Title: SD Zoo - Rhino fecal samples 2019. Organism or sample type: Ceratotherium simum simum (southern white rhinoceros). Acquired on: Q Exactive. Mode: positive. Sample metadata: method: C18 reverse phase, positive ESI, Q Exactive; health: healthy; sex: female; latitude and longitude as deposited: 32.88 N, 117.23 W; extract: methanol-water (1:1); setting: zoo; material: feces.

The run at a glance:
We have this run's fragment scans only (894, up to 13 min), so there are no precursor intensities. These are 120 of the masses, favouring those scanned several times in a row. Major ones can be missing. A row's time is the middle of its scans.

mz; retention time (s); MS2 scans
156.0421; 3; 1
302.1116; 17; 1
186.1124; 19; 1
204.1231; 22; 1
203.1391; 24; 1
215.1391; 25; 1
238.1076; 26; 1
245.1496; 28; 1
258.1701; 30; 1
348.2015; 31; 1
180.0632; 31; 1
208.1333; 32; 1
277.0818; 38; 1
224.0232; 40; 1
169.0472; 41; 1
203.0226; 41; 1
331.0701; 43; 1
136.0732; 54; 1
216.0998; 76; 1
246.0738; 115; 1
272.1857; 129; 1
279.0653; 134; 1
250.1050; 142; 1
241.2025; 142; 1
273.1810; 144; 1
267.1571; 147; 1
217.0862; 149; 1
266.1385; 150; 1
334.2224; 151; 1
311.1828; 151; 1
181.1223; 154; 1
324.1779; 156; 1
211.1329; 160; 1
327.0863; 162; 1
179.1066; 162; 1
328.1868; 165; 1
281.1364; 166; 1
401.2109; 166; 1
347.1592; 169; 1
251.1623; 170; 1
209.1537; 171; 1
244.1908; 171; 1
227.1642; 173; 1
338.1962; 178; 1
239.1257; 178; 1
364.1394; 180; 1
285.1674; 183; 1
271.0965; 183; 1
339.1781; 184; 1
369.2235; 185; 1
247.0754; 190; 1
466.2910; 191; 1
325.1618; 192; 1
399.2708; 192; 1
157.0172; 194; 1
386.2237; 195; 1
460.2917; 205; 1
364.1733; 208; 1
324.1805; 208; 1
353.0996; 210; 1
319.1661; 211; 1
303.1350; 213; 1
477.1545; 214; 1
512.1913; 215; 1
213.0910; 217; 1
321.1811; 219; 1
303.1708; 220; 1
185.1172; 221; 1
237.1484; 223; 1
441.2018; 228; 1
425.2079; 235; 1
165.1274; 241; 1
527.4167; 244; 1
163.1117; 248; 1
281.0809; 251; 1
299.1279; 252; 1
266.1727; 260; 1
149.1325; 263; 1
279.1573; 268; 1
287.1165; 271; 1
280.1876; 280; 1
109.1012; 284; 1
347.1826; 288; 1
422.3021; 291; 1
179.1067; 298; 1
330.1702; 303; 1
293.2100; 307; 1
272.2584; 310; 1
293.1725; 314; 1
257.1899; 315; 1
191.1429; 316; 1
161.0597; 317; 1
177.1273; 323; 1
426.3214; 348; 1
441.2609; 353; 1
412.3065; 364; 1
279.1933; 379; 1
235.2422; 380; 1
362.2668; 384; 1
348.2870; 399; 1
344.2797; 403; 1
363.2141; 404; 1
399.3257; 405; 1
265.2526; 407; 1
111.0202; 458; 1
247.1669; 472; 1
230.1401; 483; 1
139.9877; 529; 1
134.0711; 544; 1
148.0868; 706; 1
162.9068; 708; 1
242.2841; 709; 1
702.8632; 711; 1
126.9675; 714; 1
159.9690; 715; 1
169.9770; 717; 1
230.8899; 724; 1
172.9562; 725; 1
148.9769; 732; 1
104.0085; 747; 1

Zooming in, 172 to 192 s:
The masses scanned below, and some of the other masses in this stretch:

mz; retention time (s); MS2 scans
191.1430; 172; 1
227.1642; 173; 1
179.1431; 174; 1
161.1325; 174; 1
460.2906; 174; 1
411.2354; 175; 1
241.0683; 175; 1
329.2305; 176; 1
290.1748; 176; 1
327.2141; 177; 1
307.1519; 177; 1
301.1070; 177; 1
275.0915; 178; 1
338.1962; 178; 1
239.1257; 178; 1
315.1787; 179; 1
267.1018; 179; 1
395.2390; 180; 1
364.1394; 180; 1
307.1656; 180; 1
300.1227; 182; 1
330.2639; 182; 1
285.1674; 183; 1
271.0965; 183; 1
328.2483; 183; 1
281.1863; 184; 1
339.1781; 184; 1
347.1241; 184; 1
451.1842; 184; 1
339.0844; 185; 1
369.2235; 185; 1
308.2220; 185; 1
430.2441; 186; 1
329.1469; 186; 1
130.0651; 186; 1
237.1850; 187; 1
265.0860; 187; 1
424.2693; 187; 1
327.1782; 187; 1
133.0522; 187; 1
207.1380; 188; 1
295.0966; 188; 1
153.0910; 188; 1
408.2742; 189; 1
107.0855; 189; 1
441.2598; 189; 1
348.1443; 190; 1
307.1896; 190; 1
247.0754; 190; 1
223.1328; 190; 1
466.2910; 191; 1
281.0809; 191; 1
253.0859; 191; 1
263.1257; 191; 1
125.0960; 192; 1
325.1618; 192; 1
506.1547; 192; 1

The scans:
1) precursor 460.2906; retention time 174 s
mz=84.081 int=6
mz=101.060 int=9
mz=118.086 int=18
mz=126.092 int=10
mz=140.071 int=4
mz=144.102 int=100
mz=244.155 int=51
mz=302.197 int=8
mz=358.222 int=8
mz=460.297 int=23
Level 4: C23H42NO8+.
Peak assignments:
- 101.060 C5H9O2+
- 244.155 C12H22NO4+
- 302.197 C15H28NO5+
- 358.222 C18H32NO6+

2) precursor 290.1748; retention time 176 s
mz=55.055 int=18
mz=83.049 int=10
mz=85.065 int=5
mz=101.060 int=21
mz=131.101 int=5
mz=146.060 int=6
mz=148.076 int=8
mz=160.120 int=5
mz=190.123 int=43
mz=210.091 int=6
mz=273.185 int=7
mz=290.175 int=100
Best ion formula, uncertain: C17H24NO3+. Confidence 0.86.
Peak assignments:
- 55.055 C4H7+
- 83.049 C5H7O+
- 85.065 C5H9O+
- 101.060 C5H9O2+
- 146.060 C9H8NO+
- 148.076 C9H10NO+
- 190.123 C12H16NO+
- 210.091 C14H12NO+
- 290.175 C17H24NO3+ precursor

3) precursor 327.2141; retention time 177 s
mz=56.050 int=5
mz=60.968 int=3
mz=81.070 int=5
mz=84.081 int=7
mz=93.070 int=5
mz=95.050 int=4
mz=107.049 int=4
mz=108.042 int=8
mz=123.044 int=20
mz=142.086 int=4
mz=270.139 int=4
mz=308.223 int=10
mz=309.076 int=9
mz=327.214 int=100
Small ions: 123.044 C7H7O2+, 107.049 C7H7O+, 95.050 C6H7O+, 93.070 C7H9+, 84.081 C5H10N+, 81.070 C6H9+. Formula: undetermined. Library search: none.

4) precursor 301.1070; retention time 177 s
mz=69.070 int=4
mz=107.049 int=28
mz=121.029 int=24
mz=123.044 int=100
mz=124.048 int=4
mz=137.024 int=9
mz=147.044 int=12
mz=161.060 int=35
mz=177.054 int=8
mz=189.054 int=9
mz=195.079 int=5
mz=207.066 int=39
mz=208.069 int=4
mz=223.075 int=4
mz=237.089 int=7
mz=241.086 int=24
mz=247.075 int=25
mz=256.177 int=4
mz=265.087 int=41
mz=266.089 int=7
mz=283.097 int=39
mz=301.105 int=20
Ion C17H17O5+, likely [M+H]+ of C17H16O5; structure open. Confidence 0.91.
Peak assignments:
- 69.070 C5H9+
- 107.049 C7H7O+
- 121.029 C7H5O2+
- 123.044 C7H7O2+
- 137.024 C7H5O3+
- 147.044 C9H7O2+
- 161.060 C10H9O2+
- 177.054 C10H9O3+
- 189.054 C11H9O3+
- 207.066 C11H11O4+ (loss of C6H6O)
- 223.075 C15H11O2+ (loss of C2H6O3)
- 241.086 C15H13O3+ (loss of C2H4O2)
- 247.075 C17H11O2+ (loss of 3 H2O)
- 265.087 C17H13O3+ (loss of 2 H2O)
- 283.097 C17H15O4+ (loss of H2O)
- 301.105 C17H17O5+ precursor

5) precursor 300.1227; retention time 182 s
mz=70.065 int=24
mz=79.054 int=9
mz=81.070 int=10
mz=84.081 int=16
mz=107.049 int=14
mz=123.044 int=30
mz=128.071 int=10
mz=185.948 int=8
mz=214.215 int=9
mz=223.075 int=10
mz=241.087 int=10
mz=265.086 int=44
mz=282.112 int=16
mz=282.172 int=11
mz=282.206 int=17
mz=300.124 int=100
Best ion formula, uncertain: C17H18NO4+. Confidence 0.79.
Peak assignments:
- 70.065 C4H8N+
- 79.054 C6H7+
- 81.070 C6H9+
- 84.081 C5H10N+
- 107.049 C7H7O+
- 123.044 C7H7O2+
- 128.071 C6H10NO2+
- 223.075 C15H11O2+ (loss of C2H7NO2)
- 241.087 C15H13O3+ (loss of C2H5NO)
- 265.086 C17H13O3+ (loss of H2O + NH3)
- 282.112 C17H16NO3+ (loss of H2O)
- 300.124 C17H18NO4+ precursor

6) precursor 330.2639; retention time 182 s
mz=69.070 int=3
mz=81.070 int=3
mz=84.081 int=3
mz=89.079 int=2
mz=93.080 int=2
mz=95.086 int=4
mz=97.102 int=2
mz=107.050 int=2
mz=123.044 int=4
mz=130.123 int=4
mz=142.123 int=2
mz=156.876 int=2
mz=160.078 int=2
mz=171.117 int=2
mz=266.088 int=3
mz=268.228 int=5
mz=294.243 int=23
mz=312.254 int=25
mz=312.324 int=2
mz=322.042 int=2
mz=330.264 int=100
Composition C18H36NO4+; not identified further. Confidence 1.00.
Peak assignments:
- 69.070 C5H9+
- 81.070 C6H9+
- 84.081 C5H10N+
- 95.086 C7H11+
- 97.102 C7H13+
- 123.044 C7H7O2+
- 130.123 C7H16NO+
- 142.123 C8H16NO+
- 171.117 C13H15+
- 268.228 C16H30NO2+ (loss of C2H6O2)
- 294.243 C18H32NO2+ (loss of 2 H2O)
- 312.254 C18H34NO3+ (loss of H2O)
- 330.264 C18H36NO4+ precursor

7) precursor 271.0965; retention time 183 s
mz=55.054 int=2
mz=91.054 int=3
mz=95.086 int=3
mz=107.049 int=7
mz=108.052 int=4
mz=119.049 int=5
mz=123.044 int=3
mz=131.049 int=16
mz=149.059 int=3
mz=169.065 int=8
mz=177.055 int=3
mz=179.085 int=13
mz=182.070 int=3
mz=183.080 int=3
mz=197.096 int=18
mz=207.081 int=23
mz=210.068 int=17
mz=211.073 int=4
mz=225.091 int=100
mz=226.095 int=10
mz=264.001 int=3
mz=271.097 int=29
Ion C16H15O4+, likely [M+H]+ of C16H14O4; structure open. Confidence 0.89.
Peak assignments:
- 107.049 C7H7O+
- 119.049 C8H7O+
- 131.049 C9H7O+
- 169.065 C12H9O+
- 179.085 C14H11+ (loss of C2H4O4)
- 197.096 C14H13O+ (loss of C2H2O3)
- 207.081 C15H11O+ (loss of CH2O2 + H2O)
- 210.068 C14H10O2+•
- 225.091 C15H13O2+ (loss of CH2O2)
- 271.097 C16H15O4+ precursor
Possible structures for C16H14O4 [M+H]+ (probability):
- 2-(6-hydroxy-9H-xanthen-3-yl)propanoic acid, CC(C(=O)O)c1ccc2c(c1)Oc1cc(O)ccc1C2 (15%)
- O=C(O)Cc1cc(O)cc(C=Cc2ccc(O)cc2)c1 (8%)
- 2-[3-(3-hydroxybenzoyl)phenyl]propanoic acid, CC(C(=O)O)c1cccc(C(=O)c2cccc(O)c2)c1 (3%)
- none of these (74%)

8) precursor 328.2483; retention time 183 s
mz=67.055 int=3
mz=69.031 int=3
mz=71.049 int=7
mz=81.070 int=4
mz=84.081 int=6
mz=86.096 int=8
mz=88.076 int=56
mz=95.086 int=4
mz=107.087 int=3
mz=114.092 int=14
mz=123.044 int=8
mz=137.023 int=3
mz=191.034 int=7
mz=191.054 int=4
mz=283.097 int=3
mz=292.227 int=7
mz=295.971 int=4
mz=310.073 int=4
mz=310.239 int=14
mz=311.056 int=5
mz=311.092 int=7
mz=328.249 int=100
Composition C18H34NO4+; not identified further. Confidence 0.98.
Peak assignments:
- 67.055 C5H7+
- 71.049 C4H7O+
- 81.070 C6H9+
- 84.081 C5H10N+
- 86.096 C5H12N+
- 88.076 C4H10NO+
- 95.086 C7H11+
- 107.087 C8H11+
- 114.092 C6H12NO+
- 123.044 C7H7O2+
- 137.023 C7H5O3+
- 292.227 C18H30NO2+ (loss of 2 H2O)
- 310.239 C18H32NO3+ (loss of H2O)
- 328.249 C18H34NO4+ precursor

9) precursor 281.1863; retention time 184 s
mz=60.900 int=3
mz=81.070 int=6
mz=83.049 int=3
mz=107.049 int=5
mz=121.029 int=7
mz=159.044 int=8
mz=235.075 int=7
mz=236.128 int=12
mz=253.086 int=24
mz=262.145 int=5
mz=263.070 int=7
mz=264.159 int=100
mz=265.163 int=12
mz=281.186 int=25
Composition C15H25N2O3+; not identified further. Confidence 0.97.
Peak assignments:
- 81.070 C6H9+
- 107.049 C7H7O+
- 121.029 C7H5O2+
- 236.128 C13H18NO3+ (loss of C2H7N)
- 264.159 C15H22NO3+ (loss of NH3)
- 281.186 C15H25N2O3+ precursor
Possible structures for C15H21NO3 [M+NH4]+ (probability):
- Hydroxypethidine, CCOC(=O)C1(c2cccc(O)c2)CCN(C)CC1 (17%)
- none of these (83%)

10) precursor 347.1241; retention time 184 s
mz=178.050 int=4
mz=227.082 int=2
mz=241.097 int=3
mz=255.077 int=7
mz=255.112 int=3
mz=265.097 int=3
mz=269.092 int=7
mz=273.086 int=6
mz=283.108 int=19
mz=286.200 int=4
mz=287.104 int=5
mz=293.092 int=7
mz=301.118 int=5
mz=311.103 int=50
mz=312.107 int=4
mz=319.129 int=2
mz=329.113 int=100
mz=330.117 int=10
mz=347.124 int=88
Ion C17H19N2O6+, likely [M+H]+ of C17H18N2O6; structure open. Confidence 0.90.
Peak assignments:
- 255.077 C14H11N2O3+ (loss of C3H8O3)
- 269.092 C15H13N2O3+ (loss of C2H6O3)
- 283.108 C16H15N2O3+ (loss of CH2O2 + H2O)
- 293.092 C17H13N2O3+ (loss of 3 H2O)
- 301.118 C16H17N2O4+ (loss of CH2O2)
- 311.103 C17H15N2O4+ (loss of 2 H2O)
- 329.113 C17H17N2O5+ (loss of H2O)
- 347.124 C17H19N2O6+ precursor
Possible structures for C17H18N2O6 [M+H]+ (probability):
- O=Cc1cc(CCC(=O)O)c(Cc2[nH]c(C=O)cc2CCC(=O)O)[nH]1 (21%)
- none of these (79%)

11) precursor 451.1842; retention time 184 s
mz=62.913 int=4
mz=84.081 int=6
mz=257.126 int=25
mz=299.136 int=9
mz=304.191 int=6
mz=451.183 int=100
Small ions: 84.081 C5H10N+. Ranked ion formulas (unconfirmed): C23H28N2NaO6+ 0.20. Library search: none.

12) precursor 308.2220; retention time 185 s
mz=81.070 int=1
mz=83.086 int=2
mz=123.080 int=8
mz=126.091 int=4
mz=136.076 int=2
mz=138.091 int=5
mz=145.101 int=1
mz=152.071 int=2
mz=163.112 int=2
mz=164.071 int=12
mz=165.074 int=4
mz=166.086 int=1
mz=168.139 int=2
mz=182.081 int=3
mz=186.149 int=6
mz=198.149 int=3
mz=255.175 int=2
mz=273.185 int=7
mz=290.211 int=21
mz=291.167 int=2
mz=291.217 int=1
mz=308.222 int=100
Composition C18H30NO3+; not identified further. Confidence 0.99.
Peak assignments:
- 81.070 C6H9+
- 83.086 C6H11+
- 123.080 C8H11O+
- 126.091 C7H12NO+
- 136.076 C8H10NO+
- 138.091 C8H12NO+
- 145.101 C11H13+
- 152.071 C8H10NO2+
- 163.112 C11H15O+
- 164.071 C9H10NO2+
- 166.086 C9H12NO2+
- 168.139 C10H18NO+
- 182.081 C9H12NO3+
- 186.149 C10H20NO2+
- 198.149 C11H20NO2+
- 255.175 C18H23O+ (loss of 2 H2O + NH3)
- 273.185 C18H25O2+ (loss of H2O + NH3)
- 290.211 C18H28NO2+ (loss of H2O)
- 308.222 C18H30NO3+ precursor

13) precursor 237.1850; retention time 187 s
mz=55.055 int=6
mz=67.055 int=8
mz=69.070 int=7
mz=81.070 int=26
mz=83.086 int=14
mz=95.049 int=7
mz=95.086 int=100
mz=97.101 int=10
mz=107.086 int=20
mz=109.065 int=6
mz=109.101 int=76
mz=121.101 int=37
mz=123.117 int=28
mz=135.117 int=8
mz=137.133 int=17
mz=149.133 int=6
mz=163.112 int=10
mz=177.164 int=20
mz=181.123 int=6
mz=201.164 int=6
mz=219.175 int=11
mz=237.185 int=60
Ion C15H25O2+, likely [M+H]+ of C15H24O2; structure open. Confidence 0.86.
Peak assignments:
- 55.055 C4H7+
- 67.055 C5H7+
- 69.070 C5H9+
- 81.070 C6H9+
- 83.086 C6H11+
- 95.049 C6H7O+
- 95.086 C7H11+
- 97.101 C7H13+
- 107.086 C8H11+
- 109.065 C7H9O+
- 109.101 C8H13+
- 121.101 C9H13+
- 123.117 C9H15+
- 135.117 C10H15+
- 137.133 C10H17+
- 149.133 C11H17+ (loss of C4H8O2)
- 163.112 C11H15O+ (loss of C4H10O)
- 177.164 C13H21+ (loss of C2H4O2)
- 181.123 C11H17O2+ (loss of C4H8)
- 201.164 C15H21+ (loss of 2 H2O)
- 219.175 C15H23O+ (loss of H2O)
- 237.185 C15H25O2+ precursor

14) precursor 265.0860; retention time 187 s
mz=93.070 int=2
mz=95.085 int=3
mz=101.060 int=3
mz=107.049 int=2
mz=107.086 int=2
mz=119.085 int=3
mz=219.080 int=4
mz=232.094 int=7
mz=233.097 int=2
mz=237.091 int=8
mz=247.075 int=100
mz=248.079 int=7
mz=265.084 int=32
Composition C17H13O3+; not identified further. Confidence 1.00.
Peak assignments:
- 237.091 C16H13O2+ (loss of CO)
- 247.075 C17H11O2+ (loss of H2O)
- 265.084 C17H13O3+ precursor

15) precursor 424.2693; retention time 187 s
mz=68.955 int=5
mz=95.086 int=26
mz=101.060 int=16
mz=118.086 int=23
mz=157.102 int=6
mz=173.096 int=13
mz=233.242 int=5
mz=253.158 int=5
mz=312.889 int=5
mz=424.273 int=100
Ranked ion formulas (unconfirmed): C23H38NO6+ 0.63. If C23H38NO6+: peaks explained: 173.096 C12H13O+, 157.102 C12H13+, 118.086 C5H12NO2+, 101.060 C5H9O2+, 95.086 C7H11+. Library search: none.

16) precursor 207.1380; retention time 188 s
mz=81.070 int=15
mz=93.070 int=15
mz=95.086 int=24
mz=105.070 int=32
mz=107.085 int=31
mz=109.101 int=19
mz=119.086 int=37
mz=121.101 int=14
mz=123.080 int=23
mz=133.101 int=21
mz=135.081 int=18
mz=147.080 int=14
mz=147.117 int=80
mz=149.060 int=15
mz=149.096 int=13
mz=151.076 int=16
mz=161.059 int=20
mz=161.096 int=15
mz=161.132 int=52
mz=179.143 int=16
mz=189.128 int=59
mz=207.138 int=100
Composition C13H19O2+; not identified further. Confidence 1.00.
Peak assignments:
- 81.070 C6H9+
- 93.070 C7H9+
- 95.086 C7H11+
- 105.070 C8H9+
- 107.085 C8H11+
- 109.101 C8H13+ (loss of C5H6O2)
- 119.086 C9H11+ (loss of C4H8O2)
- 121.101 C9H13+ (loss of C4H6O2)
- 123.080 C8H11O+ (loss of C5H8O)
- 133.101 C10H13+ (loss of C3H6O2)
- 135.081 C9H11O+ (loss of C4H8O)
- 147.080 C10H11O+ (loss of C3H8O)
- 147.117 C11H15+ (loss of C2H4O2)
- 149.060 C9H9O2+ (loss of C4H10)
- 149.096 C10H13O+ (loss of C3H6O)
- 151.076 C9H11O2+ (loss of C4H8)
- 161.096 C11H13O+ (loss of C2H6O)
- 161.132 C12H17+ (loss of CH2O2)
- 179.143 C12H19O+ (loss of CO)
- 189.128 C13H17O+ (loss of H2O)
- 207.138 C13H19O2+ precursor

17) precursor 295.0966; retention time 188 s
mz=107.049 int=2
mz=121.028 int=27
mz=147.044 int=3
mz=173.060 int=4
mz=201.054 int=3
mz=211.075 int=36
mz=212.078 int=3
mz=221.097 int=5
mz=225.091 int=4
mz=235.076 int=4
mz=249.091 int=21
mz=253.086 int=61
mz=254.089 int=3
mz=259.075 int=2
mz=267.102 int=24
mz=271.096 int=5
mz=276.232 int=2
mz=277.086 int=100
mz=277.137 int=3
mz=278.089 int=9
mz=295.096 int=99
Composition C18H15O4+; not identified further. Confidence 1.00.
Peak assignments:
- 121.028 C7H5O2+
- 211.075 C14H11O2+ (loss of C4H4O2)
- 221.097 C16H13O+ (loss of C2H2O3)
- 225.091 C15H13O2+ (loss of C3H2O2)
- 249.091 C17H13O2+ (loss of CH2O2)
- 253.086 C16H13O3+ (loss of C2H2O)
- 267.102 C17H15O3+ (loss of CO)
- 277.086 C18H13O3+ (loss of H2O)
- 295.096 C18H15O4+ precursor

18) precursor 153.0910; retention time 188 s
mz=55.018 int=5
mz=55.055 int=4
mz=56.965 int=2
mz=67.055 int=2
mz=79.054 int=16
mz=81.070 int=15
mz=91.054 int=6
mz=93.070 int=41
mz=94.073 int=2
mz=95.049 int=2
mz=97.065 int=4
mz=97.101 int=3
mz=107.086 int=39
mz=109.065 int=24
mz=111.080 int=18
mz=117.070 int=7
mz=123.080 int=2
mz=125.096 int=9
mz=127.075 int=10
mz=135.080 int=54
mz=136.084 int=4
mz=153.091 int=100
Composition C9H13O2+; not identified further. Confidence 1.00.
Peak assignments:
- 55.018 C3H3O+ (loss of C6H10O)
- 55.055 C4H7+ (loss of C5H6O2)
- 67.055 C5H7+ (loss of C4H6O2)
- 79.054 C6H7+ (loss of C3H6O2)
- 81.070 C6H9+ (loss of C3H4O2)
- 91.054 C7H7+ (loss of C2H6O2)
- 93.070 C7H9+ (loss of C2H4O2)
- 95.049 C6H7O+ (loss of C3H6O)
- 97.065 C6H9O+ (loss of C3H4O)
- 97.101 C7H13+ (loss of C2O2)
- 107.086 C8H11+ (loss of CH2O2)
- 109.065 C7H9O+ (loss of C2H4O)
- 111.080 C7H11O+ (loss of C2H2O)
- 117.070 C9H9+ (loss of 2 H2O)
- 123.080 C8H11O+ (loss of CH2O)
- 125.096 C8H13O+ (loss of CO)
- 127.075 C7H11O2+ (loss of C2H2)
- 135.080 C9H11O+ (loss of H2O)
- 153.091 C9H13O2+ precursor

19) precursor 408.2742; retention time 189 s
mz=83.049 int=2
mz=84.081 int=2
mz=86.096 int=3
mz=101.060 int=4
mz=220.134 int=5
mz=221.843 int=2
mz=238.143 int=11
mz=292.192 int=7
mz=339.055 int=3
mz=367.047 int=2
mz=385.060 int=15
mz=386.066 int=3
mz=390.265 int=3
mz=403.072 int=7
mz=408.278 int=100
Small ions: 101.060 C5H9O2+, 86.096 C5H12N+, 84.081 C5H10N+, 83.049 C5H7O+. Formula: undetermined. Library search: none.

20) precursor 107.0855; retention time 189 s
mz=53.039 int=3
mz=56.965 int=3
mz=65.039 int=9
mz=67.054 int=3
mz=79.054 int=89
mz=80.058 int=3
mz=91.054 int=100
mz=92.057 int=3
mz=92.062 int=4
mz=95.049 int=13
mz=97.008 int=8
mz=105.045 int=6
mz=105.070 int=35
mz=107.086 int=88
Composition C8H11+; not identified further. Confidence 1.00.
Peak assignments:
- 65.039 C5H5+ (loss of C3H6)
- 79.054 C6H7+ (loss of C2H4)
- 91.054 C7H7+ (loss of CH4)
- 107.086 C8H11+ precursor

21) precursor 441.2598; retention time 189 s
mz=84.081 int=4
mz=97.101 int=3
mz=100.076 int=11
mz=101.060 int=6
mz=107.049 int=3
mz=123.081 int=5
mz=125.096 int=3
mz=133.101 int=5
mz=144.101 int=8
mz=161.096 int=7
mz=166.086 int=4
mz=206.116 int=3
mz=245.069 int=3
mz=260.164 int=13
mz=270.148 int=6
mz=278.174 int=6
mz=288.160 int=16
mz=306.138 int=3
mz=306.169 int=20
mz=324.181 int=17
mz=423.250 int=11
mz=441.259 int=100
Precursor loses H2O to 423.250. Ranked ion formulas (unconfirmed): C22H37N2O7+ 0.87. Top candidate: [M+H]+ of C22H36N2O7. If C22H37N2O7+: assigned product ions: 423.250 C22H35N2O6+, 324.181 C17H26NO5+, 306.169 C17H24NO4+, 260.164 C16H22NO2+, 166.086 C9H12NO2+, 161.096 C11H13O+, 144.101 C7H14NO2+, 133.101 C10H13+, 125.096 C8H13O+, 123.081 C8H11O+, 107.049 C7H7O+, 101.060 C5H9O2+, 100.076 C5H10NO+, 97.101 C7H13+, 84.081 C5H10N+. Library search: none.

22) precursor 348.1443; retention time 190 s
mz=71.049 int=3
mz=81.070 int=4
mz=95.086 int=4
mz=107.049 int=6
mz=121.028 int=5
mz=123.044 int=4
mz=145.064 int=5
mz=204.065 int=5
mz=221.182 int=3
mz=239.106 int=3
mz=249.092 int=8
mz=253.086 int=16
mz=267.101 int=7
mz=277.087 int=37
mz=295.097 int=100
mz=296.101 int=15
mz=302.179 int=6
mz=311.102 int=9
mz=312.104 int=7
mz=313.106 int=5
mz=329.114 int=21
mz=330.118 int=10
Ion C18H22NO6+, likely [M+NH4]+ of C18H18O6; structure open. Confidence 0.83.
Peak assignments:
- 107.049 C7H7O+
- 121.028 C7H5O2+
- 145.064 C10H9O+
- 253.086 C16H13O3+
- 277.087 C18H13O3+
- 295.097 C18H15O4+ (loss of 2 H2O + NH3)
Possible structures for C18H18O6 [M+NH4]+ (probability):
- O=C(O)CCc1ccc(O)c(-c2cc(CCC(=O)O)ccc2O)c1 (11%)
- none of these (89%)

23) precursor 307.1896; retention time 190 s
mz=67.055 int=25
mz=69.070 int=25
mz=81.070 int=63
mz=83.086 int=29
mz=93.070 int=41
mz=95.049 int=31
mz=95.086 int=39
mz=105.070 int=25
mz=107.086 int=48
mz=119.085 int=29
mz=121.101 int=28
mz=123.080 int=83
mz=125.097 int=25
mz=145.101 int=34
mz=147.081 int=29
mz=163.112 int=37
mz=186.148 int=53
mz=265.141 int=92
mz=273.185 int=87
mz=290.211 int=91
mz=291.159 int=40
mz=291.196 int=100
Small ions: 163.112 C11H15O+, 145.101 C11H13+, 125.097 C8H13O+, 123.080 C8H11O+, 121.101 C9H13+, 119.085 C9H11+, 107.086 C8H11+, 105.070 C8H9+, 95.086 C7H11+, 95.049 C6H7O+, 93.070 C7H9+, 83.086 C6H11+, 81.070 C6H9+, 69.070 C5H9+, 67.055 C5H7+. Formula: undetermined. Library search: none.

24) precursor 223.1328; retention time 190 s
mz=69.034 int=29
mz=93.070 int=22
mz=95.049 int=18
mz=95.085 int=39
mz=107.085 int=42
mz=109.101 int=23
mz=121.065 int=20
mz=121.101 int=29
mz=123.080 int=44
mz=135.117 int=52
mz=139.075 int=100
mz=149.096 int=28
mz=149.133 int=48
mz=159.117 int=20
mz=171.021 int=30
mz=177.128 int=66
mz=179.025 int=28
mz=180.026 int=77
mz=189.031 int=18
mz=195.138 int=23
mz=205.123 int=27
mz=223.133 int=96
Composition C13H19O3+; not identified further. Confidence 1.00.
Peak assignments:
- 69.034 C4H5O+
- 93.070 C7H9+
- 95.049 C6H7O+
- 95.085 C7H11+
- 107.085 C8H11+
- 109.101 C8H13+
- 121.065 C8H9O+
- 121.101 C9H13+
- 123.080 C8H11O+
- 135.117 C10H15+ (loss of C3H4O3)
- 139.075 C8H11O2+ (loss of C5H8O)
- 149.096 C10H13O+ (loss of C3H6O2)
- 149.133 C11H17+ (loss of C2H2O3)
- 159.117 C12H15+ (loss of CH2O2 + H2O)
- 177.128 C12H17O+ (loss of CH2O2)
- 195.138 C12H19O2+ (loss of CO)
- 205.123 C13H17O2+ (loss of H2O)
- 223.133 C13H19O3+ precursor

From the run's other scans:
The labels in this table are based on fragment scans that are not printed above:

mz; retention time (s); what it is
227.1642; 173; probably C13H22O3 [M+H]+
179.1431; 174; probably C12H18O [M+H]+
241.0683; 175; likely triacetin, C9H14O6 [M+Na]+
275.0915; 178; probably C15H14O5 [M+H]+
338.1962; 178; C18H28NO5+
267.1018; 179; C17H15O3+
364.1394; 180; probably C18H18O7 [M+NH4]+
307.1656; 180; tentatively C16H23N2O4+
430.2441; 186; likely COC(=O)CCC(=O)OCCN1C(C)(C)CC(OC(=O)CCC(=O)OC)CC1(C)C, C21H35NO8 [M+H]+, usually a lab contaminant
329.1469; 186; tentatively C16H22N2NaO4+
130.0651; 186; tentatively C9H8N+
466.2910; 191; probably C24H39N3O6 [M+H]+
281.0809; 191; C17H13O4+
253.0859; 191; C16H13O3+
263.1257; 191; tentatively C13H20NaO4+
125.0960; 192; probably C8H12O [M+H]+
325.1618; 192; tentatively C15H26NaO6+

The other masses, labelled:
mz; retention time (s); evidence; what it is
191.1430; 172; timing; probably [M+H-2H2O]+ of the molecule that gives 227.1642 (C13H22O3)
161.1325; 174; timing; probably [M+H-H2O]+ of the molecule that gives 179.1431 (C12H18O)
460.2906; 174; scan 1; C23H42NO8+
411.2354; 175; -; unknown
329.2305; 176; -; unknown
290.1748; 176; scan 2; tentatively C17H24NO3+
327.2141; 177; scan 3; unknown
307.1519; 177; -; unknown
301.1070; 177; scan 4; probably C17H16O5 [M+H]+
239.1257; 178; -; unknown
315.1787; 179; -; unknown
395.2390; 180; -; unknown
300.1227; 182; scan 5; tentatively C17H18NO4+
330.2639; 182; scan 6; C18H36NO4+
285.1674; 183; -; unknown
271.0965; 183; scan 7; probably C16H14O4 [M+H]+
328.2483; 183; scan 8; C18H34NO4+
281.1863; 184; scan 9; C15H25N2O3+
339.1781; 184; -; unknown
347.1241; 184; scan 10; probably C17H18N2O6 [M+H]+
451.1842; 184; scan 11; unknown
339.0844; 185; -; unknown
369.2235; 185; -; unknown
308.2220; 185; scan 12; C18H30NO3+
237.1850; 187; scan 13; probably C15H24O2 [M+H]+
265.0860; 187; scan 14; C17H13O3+
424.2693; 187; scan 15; unknown
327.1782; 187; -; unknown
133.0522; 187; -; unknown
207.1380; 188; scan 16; C13H19O2+
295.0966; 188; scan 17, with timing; probably [M+H-2H2O]+ of the molecule that gives 348.1443 (C18H18O6)
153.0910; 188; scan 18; C9H13O2+
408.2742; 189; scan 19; unknown
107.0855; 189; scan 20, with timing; probably [M+H-H2O]+ of the molecule that gives 125.0960 (C8H12O)
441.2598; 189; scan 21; unknown
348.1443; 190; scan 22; probably C18H18O6 [M+NH4]+
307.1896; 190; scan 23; unknown
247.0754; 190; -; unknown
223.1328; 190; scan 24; C13H19O3+
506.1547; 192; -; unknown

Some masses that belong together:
- At 173 s, 2 masses probably come from one molecule, C13H22O3: 227.1642 [M+H]+ and 191.1430 [M+H-2H2O]+.
- At 174 s, 2 masses probably come from one molecule, C12H18O: 179.1431 [M+H]+ and 161.1325 [M+H-H2O]+.
- At 190 s, 2 masses probably come from one molecule, C18H18O6: 348.1443 [M+NH4]+ and 295.0966 [M+H-2H2O]+.
- At 192 s, 2 masses probably come from one molecule, C8H12O: 125.0960 [M+H]+ and 107.0855 [M+H-H2O]+.